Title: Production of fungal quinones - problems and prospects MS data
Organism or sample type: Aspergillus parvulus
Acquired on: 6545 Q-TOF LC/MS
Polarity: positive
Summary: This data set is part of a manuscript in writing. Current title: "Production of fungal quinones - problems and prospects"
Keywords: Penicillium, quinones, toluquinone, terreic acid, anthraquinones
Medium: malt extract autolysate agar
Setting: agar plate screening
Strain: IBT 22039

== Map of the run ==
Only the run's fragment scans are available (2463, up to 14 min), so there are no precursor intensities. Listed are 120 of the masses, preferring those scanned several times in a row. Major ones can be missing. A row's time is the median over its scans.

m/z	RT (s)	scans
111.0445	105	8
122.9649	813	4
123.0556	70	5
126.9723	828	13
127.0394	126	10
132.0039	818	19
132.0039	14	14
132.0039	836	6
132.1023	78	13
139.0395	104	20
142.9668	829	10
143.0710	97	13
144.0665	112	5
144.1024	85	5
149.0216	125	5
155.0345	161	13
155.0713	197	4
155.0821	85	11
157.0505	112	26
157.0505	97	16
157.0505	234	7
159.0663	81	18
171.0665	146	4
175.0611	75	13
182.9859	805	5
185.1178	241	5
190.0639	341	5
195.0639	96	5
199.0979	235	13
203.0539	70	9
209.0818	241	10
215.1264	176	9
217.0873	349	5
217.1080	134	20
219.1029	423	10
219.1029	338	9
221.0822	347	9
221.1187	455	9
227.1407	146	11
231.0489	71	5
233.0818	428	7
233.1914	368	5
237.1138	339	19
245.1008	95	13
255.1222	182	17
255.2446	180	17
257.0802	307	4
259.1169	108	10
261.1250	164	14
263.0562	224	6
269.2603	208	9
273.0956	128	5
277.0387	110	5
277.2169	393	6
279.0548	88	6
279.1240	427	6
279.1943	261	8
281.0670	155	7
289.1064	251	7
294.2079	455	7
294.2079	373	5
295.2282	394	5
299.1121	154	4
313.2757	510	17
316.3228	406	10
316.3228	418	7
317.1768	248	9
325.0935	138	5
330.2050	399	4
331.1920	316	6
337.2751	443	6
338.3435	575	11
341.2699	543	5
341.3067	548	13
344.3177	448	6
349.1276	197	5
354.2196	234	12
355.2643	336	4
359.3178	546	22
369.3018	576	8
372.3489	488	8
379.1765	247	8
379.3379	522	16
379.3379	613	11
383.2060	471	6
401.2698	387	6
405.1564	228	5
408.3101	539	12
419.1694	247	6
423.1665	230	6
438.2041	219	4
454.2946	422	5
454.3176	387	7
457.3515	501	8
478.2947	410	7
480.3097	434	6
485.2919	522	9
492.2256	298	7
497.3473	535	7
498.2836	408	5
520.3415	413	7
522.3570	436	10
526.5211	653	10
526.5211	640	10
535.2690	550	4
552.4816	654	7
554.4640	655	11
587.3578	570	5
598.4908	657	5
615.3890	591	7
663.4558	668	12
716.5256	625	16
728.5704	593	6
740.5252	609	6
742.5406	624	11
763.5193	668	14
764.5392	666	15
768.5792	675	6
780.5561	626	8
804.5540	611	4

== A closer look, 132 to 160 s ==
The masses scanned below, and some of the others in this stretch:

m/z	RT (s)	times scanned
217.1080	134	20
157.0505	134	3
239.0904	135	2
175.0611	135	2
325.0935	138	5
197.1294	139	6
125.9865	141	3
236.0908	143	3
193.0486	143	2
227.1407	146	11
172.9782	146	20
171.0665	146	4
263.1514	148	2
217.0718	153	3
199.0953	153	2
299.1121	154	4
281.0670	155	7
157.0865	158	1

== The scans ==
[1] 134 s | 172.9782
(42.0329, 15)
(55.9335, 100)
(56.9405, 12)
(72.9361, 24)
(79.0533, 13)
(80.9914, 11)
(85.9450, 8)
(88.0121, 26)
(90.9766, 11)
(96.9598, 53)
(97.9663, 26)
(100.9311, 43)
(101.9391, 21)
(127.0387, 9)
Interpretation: Reads as inorganic or metal-containing ion. Confidence 0.80.

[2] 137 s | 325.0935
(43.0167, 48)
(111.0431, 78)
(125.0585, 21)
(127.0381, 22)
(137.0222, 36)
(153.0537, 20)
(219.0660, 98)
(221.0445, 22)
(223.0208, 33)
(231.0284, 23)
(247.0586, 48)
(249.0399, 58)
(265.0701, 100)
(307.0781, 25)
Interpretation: Composition C15H17O8+; not identified further. Confidence 0.93.
Fragment ions: 43.0167 C2H3O+; 111.0431 C6H7O2+; 125.0585 C7H9O2+; 127.0381 C6H7O3+; 137.0222 C7H5O3+; 153.0537 C8H9O3+; 231.0284 C12H7O5+; 247.0586 C13H11O5+ loss of C2H6O3; 265.0701 C13H13O6+ loss of C2H4O2; 307.0781 C15H15O7+ loss of H2O

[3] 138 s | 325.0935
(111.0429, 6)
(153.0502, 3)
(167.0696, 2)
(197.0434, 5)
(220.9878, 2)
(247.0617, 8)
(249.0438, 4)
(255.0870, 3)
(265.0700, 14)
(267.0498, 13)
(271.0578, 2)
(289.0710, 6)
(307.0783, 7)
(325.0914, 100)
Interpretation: Composition C15H17O8+; not identified further. This scan alone may not settle the call.

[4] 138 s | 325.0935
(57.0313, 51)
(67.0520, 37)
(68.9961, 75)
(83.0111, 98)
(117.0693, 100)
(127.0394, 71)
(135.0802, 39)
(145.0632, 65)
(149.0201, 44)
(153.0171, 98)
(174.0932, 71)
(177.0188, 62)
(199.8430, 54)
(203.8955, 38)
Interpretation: Best ion formula, uncertain: C15H17O8+.

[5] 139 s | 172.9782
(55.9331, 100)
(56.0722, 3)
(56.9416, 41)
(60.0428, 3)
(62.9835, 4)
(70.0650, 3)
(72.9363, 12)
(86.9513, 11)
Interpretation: Reads as inorganic or metal-containing ion. Confidence 0.80.

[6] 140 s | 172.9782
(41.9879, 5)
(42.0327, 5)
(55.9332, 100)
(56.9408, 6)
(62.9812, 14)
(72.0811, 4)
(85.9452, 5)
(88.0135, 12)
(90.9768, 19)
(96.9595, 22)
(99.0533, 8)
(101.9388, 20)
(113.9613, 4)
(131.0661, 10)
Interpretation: Reads as inorganic or metal-containing ion. Confidence 0.80.

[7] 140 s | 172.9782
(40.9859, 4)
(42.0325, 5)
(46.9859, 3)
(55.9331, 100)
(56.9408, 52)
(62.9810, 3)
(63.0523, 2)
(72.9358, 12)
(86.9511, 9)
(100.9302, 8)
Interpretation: Reads as inorganic or metal-containing ion. Confidence 0.80.

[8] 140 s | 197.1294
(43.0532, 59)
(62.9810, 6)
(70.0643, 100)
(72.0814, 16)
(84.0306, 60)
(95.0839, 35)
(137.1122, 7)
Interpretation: Likely formula C10H16N2O2 ([M+H]+, ion C10H17N2O2+). Confidence 0.70.
Fragment ions: 43.0532 C3H7+; 70.0643 C4H8N+; 95.0839 C7H11+

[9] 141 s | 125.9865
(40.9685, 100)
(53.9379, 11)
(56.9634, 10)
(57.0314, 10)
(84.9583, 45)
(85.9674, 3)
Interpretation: Reads as inorganic or metal-containing ion. Confidence 0.80.

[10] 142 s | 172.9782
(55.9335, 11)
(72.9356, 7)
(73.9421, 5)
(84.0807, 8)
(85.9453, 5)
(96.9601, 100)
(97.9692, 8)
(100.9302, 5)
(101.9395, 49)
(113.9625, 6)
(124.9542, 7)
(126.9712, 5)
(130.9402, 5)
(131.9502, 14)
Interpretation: Reads as inorganic or metal-containing ion. Confidence 0.80.

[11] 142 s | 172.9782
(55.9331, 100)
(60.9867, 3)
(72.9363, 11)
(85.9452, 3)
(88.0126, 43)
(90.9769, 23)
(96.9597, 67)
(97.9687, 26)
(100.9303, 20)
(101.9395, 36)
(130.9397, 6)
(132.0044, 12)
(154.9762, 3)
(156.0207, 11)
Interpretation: Reads as inorganic or metal-containing ion. Confidence 0.80.

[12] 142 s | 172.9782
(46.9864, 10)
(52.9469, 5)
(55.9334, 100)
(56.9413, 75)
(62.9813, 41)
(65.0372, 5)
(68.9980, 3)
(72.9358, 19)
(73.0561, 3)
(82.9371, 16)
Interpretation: Reads as inorganic or metal-containing ion. Confidence 0.80.

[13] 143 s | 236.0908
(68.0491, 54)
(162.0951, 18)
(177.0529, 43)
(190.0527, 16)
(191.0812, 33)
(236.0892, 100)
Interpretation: Best ion formula, uncertain: C10H15NNaO4+. Confidence 0.54.
Fragment ions: 68.0491 C4H6N+; 177.0529 C10H9O3+; 236.0892 precursor
Candidates for C10H15NO4 [M+Na]+, with the chance of each: kainic acid, C=C(C)C1CNC(C(=O)O)C1CC(=O)O, p=0.13; other, p=0.87

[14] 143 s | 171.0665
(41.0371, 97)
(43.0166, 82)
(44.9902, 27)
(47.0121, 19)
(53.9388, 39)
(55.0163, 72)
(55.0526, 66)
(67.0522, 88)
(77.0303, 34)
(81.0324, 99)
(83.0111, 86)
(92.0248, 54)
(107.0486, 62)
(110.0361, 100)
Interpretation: Best ion formula, uncertain: C8H11O4+.

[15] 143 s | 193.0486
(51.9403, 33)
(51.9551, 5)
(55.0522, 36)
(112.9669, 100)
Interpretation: Best ion formula, uncertain: C8H10NaO4+. This ion alone may not settle the call. Some main peaks are unassigned, so the spectrum may be mixed.

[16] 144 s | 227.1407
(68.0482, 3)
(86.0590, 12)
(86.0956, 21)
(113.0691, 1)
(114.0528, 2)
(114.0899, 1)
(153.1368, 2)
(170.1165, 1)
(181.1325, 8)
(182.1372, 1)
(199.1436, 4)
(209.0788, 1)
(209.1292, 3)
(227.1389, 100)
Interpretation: Likely formula C11H18N2O3 ([M+H]+, ion C11H19N2O3+). Confidence 0.97. Class: Carboxylic acids and derivatives.
Fragment ions: 68.0482 C4H6N+; 86.0590 C4H8NO+; 86.0956 C5H12N+; 114.0899 C6H12NO+; 153.1368 C9H17N2+ loss of C2H2O3; 181.1325 C10H17N2O+ loss of CH2O2; 199.1436 C10H19N2O2+ loss of CO; 227.1389 precursor
Candidates for C11H18N2O3 [M+H]+, with the chance of each: CC(C)CC1NC(=O)C2C(O)CCN2C1=O, p=0.27; cyclo(L-Leu-L-4-Hyp), CC(C)CC1NC(=O)C2CC(O)CN2C1=O, p=0.12; cyclo(2-Hydroxy-Pro-Leu), CC(C)CC1NC(=O)C2(O)CCCN2C1=O, p=0.09; CCC(C)C1NC(=O)C2C(O)CCN2C1=O, p=0.06; CC(C)CC1N=C(O)C2CCC(O)N2C1=O, p=0.06; other, p=0.40

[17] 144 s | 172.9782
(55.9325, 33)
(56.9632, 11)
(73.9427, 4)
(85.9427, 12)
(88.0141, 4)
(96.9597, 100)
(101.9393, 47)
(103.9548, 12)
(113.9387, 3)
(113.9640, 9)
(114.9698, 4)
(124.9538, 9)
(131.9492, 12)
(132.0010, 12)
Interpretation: Reads as inorganic or metal-containing ion. Confidence 0.80.

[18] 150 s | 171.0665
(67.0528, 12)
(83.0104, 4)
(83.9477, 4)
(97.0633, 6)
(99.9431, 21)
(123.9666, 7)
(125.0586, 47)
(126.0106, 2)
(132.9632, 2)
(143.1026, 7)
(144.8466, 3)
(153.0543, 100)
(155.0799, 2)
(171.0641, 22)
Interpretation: Likely formula C8H10O4 ([M+H]+, ion C8H11O4+). Confidence 0.99.
Fragment ions: 67.0528 C5H7+; 97.0633 C6H9O+ loss of C2H2O3; 125.0586 C7H9O2+ loss of CH2O2; 153.0543 C8H9O3+ loss of H2O; 171.0641 precursor

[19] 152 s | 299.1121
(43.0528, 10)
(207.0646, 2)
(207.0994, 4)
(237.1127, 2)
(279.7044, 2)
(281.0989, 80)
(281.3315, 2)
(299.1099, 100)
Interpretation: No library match. Formula candidates: C12H20NaO7+ 0.73. If right, neutral C12H20O7, [M+Na]+. Under C12H20NaO7+: fragment formulas: 281.0989 C12H18NaO6+, 207.0994 C12H15O3+. Precursor loses H2O to 281.0989.

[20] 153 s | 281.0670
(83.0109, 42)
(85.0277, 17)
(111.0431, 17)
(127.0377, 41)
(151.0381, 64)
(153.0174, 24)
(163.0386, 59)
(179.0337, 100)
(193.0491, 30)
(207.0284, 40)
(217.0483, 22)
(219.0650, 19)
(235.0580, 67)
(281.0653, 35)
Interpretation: Likely formula C13H12O7 ([M+H]+, ion C13H13O7+). Confidence 0.92.
Fragment ions: 85.0277 C4H5O2+; 111.0431 C6H7O2+; 127.0377 C6H7O3+; 151.0381 C8H7O3+; 153.0174 C7H5O4+; 163.0386 C9H7O3+; 193.0491 C10H9O4+ loss of C3H4O3; 207.0284 C10H7O5+ loss of C3H6O2; 217.0483 C12H9O4+ loss of CH2O2 + H2O; 235.0580 C12H11O5+ loss of CH2O2; 281.0653 precursor

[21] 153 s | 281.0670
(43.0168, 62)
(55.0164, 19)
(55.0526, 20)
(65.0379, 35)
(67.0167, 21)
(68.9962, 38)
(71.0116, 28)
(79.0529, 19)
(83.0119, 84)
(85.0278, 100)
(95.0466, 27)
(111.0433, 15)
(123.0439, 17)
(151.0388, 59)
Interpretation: Likely formula C13H12O7 ([M+H]+, ion C13H13O7+). Confidence 0.87.
Fragment ions: 43.0168 C2H3O+; 65.0379 C5H5+; 67.0167 C4H3O+; 68.9962 C3HO2+; 71.0116 C3H3O2+; 79.0529 C6H7+; 83.0119 C4H3O2+; 85.0278 C4H5O2+; 111.0433 C6H7O2+; 123.0439 C7H7O2+; 151.0388 C8H7O3+

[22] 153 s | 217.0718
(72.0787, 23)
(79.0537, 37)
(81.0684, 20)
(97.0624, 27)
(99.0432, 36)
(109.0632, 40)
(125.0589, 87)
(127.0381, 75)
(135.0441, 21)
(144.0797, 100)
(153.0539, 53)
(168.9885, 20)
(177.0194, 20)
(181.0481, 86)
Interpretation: Best ion formula, uncertain: C9H13O6+. Confidence 0.90.
Fragment ions: 79.0537 C6H7+; 81.0684 C6H9+; 99.0432 C5H7O2+; 109.0632 C7H9O+; 125.0589 C7H9O2+ loss of C2H4O4; 127.0381 C6H7O3+ loss of C3H6O3; 135.0441 C8H7O2+; 153.0539 C8H9O3+ loss of CH2O2 + H2O; 181.0481 C9H9O4+ loss of 2 H2O

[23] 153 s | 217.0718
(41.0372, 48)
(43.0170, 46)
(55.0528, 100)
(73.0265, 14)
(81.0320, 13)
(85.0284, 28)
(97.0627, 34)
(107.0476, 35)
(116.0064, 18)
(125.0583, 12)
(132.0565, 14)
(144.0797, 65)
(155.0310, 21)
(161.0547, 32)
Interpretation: Best ion formula, uncertain: C9H13O6+. This scan alone may not settle the call.

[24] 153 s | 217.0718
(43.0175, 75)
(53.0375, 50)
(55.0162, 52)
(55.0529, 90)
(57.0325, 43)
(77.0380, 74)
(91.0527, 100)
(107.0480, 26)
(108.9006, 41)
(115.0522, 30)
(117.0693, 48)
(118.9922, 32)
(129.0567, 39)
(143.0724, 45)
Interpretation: Best ion formula, uncertain: C9H13O6+. Confidence 0.60.
Fragment ions: 43.0175 C2H3O+; 53.0375 C4H5+; 55.0529 C4H7+; 57.0325 C3H5O+; 77.0380 C6H5+; 91.0527 C7H7+; 107.0480 C7H7O+

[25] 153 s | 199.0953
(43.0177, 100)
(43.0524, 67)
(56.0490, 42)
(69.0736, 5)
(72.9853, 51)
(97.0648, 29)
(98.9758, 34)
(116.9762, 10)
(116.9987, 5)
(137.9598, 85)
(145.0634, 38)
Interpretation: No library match. No confident formula. Low-mass fragments fit 97.0648 C6H9O+, 56.0490 C3H6N+, 43.0177 C2H3O+.

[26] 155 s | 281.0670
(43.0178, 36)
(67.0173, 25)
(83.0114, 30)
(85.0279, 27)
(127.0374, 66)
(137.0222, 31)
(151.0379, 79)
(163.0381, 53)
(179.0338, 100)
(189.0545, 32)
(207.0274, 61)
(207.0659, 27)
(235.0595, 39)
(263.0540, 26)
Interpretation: Likely formula C13H12O7 ([M+H]+, ion C13H13O7+). Confidence 0.92.
Fragment ions: 43.0178 C2H3O+; 67.0173 C4H3O+; 83.0114 C4H3O2+; 85.0279 C4H5O2+; 127.0374 C6H7O3+; 137.0222 C7H5O3+; 151.0379 C8H7O3+; 163.0381 C9H7O3+; 207.0274 C10H7O5+ loss of C3H6O2; 235.0595 C12H11O5+ loss of CH2O2; 263.0540 C13H11O6+ loss of H2O

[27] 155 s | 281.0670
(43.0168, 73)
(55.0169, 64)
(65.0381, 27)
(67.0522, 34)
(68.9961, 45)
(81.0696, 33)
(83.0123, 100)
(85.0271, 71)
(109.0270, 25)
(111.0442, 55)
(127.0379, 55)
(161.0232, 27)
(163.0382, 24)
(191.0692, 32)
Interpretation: Likely formula C13H12O7 ([M+H]+, ion C13H13O7+). Confidence 0.85.
Fragment ions: 43.0168 C2H3O+; 55.0169 C3H3O+; 65.0381 C5H5+; 68.9961 C3HO2+; 81.0696 C6H9+; 83.0123 C4H3O2+; 85.0271 C4H5O2+; 109.0270 C6H5O2+; 111.0442 C6H7O2+; 127.0379 C6H7O3+; 161.0232 C9H5O3+; 163.0382 C9H7O3+; 191.0692 C11H11O3+ loss of C2H2O4

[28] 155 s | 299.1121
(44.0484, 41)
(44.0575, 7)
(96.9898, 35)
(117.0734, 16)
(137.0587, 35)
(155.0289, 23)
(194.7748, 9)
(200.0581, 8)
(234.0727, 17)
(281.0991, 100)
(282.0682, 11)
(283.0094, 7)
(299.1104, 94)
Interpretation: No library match. No confident formula. Precursor loses H2O to 281.0991. Low-mass fragments fit 44.0484 C2H6N+.

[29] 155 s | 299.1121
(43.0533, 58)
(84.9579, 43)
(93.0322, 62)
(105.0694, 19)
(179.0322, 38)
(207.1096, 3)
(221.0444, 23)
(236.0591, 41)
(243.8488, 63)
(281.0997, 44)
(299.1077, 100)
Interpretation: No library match. No confident formula. Low-mass fragments fit 105.0694 C8H9+, 43.0533 C3H7+.

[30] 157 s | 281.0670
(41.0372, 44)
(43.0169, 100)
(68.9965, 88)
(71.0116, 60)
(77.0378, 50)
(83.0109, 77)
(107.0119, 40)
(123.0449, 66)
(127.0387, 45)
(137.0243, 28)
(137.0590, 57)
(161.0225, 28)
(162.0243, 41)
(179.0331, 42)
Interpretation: Best ion formula, uncertain: C13H13O7+. Confidence 0.83.
Fragment ions: 43.0169 C2H3O+; 68.9965 C3HO2+; 71.0116 C3H3O2+; 77.0378 C6H5+; 127.0387 C6H7O3+; 137.0590 C8H9O2+; 161.0225 C9H5O3+; 179.0331 C9H7O4+

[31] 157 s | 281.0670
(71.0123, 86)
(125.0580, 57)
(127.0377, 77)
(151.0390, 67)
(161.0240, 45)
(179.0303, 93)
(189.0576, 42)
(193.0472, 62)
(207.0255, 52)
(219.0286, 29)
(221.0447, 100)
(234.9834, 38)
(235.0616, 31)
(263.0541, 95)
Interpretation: Likely formula C13H12O7 ([M+H]+, ion C13H13O7+).

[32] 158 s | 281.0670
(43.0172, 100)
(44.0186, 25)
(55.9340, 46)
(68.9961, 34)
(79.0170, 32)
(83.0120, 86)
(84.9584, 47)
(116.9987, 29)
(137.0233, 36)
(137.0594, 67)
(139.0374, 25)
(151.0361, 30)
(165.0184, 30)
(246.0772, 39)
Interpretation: Best ion formula, uncertain: C13H13O7+. This scan alone may not settle the call. Confidence 0.85.
Fragment ions: 43.0172 C2H3O+; 68.9961 C3HO2+; 79.0170 C5H3O+; 83.0120 C4H3O2+; 137.0233 C7H5O3+; 137.0594 C8H9O2+; 139.0374 C7H7O3+

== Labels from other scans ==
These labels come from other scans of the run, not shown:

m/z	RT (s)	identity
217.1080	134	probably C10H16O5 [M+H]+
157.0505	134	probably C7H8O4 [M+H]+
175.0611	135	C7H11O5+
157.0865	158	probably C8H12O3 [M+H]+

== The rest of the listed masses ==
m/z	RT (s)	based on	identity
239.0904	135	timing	probably [M+Na]+ of the molecule that gives 217.1080 (C10H16O5)
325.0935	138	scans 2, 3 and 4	C15H17O8+
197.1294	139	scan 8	probably C10H16N2O2 [M+H]+
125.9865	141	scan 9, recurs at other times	probably an inorganic or metal-containing ion (perhaps background, or a peak's tail)
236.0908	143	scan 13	tentatively C10H15NNaO4+
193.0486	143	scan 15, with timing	probably [M+Na]+ of the molecule that gives 171.0665 (C8H10O4)
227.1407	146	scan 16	probably C11H18N2O3 [M+H]+
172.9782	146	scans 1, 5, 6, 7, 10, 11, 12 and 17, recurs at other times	probably an inorganic or metal-containing ion (perhaps background, or a peak's tail)
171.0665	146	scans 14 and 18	probably C8H10O4 [M+H]+
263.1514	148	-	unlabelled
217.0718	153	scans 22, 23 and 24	tentatively C9H13O6+
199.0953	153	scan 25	unlabelled
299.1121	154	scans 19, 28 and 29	unlabelled
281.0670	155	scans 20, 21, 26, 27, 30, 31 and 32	probably C13H12O7 [M+H]+

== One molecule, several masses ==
- At 134 s, 2 masses probably come from one molecule, C10H16O5: 217.1080 [M+H]+ and 239.0904 [M+Na]+.
- At 146 s, 2 masses probably come from one molecule, C8H10O4: 171.0665 [M+H]+ and 193.0486 [M+Na]+.